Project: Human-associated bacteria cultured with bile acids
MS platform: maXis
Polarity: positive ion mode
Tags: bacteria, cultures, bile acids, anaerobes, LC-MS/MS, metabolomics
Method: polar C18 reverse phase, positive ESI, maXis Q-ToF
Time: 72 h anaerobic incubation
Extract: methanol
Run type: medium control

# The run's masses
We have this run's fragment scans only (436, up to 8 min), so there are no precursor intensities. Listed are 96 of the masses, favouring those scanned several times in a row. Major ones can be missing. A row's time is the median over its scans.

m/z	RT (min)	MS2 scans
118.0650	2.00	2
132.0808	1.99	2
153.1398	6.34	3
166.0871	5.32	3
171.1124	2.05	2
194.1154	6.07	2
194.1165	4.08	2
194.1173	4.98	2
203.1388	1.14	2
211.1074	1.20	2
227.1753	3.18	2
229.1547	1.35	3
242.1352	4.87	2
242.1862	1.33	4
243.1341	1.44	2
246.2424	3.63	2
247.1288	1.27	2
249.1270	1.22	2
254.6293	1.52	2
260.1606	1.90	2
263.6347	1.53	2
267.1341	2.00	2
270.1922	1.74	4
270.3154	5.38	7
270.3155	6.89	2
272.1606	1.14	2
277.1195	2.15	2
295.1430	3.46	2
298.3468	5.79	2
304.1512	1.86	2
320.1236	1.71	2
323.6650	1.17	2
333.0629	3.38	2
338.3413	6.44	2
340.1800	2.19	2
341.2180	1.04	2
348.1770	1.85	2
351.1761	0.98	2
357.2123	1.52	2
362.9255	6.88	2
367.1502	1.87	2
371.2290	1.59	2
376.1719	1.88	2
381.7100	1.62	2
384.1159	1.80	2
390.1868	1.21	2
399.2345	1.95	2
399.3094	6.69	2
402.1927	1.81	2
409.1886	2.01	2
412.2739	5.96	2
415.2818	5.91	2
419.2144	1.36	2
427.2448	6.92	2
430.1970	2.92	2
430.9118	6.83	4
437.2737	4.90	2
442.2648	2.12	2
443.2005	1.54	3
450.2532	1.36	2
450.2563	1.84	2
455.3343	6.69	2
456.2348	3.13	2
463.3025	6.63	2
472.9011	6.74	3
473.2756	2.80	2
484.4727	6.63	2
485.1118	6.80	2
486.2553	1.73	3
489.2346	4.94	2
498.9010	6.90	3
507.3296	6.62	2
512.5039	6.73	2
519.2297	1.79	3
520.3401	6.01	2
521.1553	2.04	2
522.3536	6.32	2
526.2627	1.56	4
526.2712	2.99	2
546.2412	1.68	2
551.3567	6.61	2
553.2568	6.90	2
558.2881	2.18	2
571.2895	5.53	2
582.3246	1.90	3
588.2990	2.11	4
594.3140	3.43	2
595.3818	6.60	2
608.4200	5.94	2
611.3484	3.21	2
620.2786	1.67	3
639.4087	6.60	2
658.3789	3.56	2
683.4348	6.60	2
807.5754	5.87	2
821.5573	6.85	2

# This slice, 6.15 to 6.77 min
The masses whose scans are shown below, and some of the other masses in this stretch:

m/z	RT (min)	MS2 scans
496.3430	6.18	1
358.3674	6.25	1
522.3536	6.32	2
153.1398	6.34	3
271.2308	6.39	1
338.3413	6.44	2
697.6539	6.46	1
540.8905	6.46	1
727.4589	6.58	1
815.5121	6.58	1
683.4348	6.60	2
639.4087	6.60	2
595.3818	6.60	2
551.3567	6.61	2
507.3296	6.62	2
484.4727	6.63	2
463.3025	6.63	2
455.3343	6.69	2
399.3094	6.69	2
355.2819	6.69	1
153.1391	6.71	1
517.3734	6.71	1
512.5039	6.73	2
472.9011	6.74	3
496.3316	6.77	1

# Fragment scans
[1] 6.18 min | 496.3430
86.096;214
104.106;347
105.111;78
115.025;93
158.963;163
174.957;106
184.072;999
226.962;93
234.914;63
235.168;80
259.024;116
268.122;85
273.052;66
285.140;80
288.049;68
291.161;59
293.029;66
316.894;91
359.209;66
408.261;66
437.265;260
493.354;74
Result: Composition C24H51NO7P+; not identified further. This scan alone may not settle the call.

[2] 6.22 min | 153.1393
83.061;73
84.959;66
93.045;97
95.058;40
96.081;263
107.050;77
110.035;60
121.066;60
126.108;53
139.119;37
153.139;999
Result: Best ion formula, uncertain: C9H17N2+.

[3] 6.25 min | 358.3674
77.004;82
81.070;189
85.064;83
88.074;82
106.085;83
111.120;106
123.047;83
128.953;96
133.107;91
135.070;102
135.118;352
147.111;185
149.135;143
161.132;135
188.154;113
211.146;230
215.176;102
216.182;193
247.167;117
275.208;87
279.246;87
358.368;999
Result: Best ion formula, uncertain: C22H48NO2+. This scan alone may not settle the call.

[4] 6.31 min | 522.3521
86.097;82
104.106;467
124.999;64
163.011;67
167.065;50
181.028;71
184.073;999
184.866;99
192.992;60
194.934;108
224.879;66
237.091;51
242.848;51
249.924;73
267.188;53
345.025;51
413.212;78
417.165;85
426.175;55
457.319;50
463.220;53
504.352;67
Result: Composition C26H53NO7P+; not identified further. Confidence 0.93. Class: Glycerophospholipids. This scan alone may not settle the call.
Fragment ions: 86.097 = C5H12N+; 104.106 = C5H14NO+; 124.999 = C2H6O4P+; 184.073 = C5H15NO4P+

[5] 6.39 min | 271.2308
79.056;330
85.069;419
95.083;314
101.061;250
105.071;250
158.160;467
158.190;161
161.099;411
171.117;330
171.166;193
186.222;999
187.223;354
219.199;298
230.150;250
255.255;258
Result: No annotation.

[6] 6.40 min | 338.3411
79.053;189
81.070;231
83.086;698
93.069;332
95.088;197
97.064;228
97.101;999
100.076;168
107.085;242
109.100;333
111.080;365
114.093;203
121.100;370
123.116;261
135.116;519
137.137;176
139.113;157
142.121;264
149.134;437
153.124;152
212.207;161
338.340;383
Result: C22H44NO+; most likely C22H43NO as [M+H]+. No structure assigned. Confidence 0.94. Class: Fatty Acyls.
Fragment ions: 79.053 = C6H7+; 81.070 = C6H9+; 83.086 = C6H11+; 93.069 = C7H9+; 97.064 = C6H9O+; 97.101 = C7H13+; 100.076 = C5H10NO+; 107.085 = C8H11+; 111.080 = C7H11O+; 121.100 = C9H13+; 135.116 = C10H15+; 338.340 = C22H44NO+ (precursor)

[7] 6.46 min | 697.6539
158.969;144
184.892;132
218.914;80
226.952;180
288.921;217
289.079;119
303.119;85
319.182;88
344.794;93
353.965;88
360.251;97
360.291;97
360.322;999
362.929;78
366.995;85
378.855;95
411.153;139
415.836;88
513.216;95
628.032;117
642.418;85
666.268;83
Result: Comes out with scan 6, and together they fit one molecule, C22H43NO, as [M+H]+ there and [2M+Na]+ here. So this ion is probably C44H86N2NaO2+.

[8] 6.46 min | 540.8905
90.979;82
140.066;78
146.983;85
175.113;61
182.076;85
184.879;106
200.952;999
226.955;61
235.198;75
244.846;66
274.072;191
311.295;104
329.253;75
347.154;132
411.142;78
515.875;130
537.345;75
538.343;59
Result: Reads as inorganic or metal-containing ion. This scan alone may not settle the call. Confidence 0.51.

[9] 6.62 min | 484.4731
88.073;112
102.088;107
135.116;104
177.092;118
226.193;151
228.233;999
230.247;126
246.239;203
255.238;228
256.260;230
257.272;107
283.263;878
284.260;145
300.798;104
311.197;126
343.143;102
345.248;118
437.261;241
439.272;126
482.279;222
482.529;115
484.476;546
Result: Tentative formulas, best first: C30H62NO3+, score 0.54. If right, neutral C30H61NO3, [M+H]+. Under C30H62NO3+: peaks explained: 283.263 C18H35O2+, 230.247 C14H32NO+, 228.233 C14H30NO+, 135.116 C10H15+.

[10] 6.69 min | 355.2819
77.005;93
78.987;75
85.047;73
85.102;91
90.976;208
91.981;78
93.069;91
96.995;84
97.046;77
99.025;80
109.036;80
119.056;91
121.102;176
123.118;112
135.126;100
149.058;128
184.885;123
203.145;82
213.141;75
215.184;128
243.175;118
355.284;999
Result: Best ion formula, uncertain: C21H39O4+. This scan alone may not settle the call.

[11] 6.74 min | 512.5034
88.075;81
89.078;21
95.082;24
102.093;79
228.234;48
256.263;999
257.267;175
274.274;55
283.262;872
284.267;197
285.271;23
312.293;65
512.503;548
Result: Composition C32H66NO3+; not identified further. This scan alone may not settle the call. Confidence 0.96.
Fragment ions: 88.075 = C4H10NO+; 256.263 = C16H34NO+; 274.274 = C16H36NO2+; 283.262 = C18H35O2+; 512.503 = C32H66NO3+ (precursor)

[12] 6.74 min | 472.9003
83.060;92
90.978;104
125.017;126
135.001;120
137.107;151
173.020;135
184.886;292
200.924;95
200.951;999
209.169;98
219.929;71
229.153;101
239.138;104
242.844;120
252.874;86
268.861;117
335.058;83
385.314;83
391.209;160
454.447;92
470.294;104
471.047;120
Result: Small ions: 137.107 C8H13N2+, 83.060 C4H7N2+.

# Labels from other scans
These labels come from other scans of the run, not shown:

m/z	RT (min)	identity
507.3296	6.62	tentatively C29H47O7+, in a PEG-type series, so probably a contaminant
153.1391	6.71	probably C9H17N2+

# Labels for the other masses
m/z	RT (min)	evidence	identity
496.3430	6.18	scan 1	probably C24H51NO7P+
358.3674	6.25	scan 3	tentatively C22H48NO2+
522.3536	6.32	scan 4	probably C26H53NO7P+
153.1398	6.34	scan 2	tentatively C9H17N2+
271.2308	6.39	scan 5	not assigned
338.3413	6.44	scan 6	probably C22H43NO [M+H]+
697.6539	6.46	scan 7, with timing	probably [2M+Na]+ of the molecule that gives 338.3413 (C22H43NO)
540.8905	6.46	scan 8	probably an inorganic or metal-containing ion
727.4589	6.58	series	likely an ethoxylated polymer, in a series with steps of C2H4O
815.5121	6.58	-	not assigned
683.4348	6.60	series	likely an ethoxylated polymer, in a series with steps of C2H4O
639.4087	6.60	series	likely an ethoxylated polymer, in a series with steps of C2H4O
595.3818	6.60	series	likely an ethoxylated polymer, in a series with steps of C2H4O
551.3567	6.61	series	likely an ethoxylated polymer, in a series with steps of C2H4O
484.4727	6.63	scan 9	not assigned
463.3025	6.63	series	likely an ethoxylated polymer, in a series with steps of C2H4O
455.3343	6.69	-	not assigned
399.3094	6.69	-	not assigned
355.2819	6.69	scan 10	tentatively C21H39O4+
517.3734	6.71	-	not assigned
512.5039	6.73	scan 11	probably C32H66NO3+
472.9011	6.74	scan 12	not assigned
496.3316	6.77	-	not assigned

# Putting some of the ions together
- At 6.44 min, 2 masses probably come from one molecule, C22H43NO: 338.3413 [M+H]+ and 697.6539 [2M+Na]+.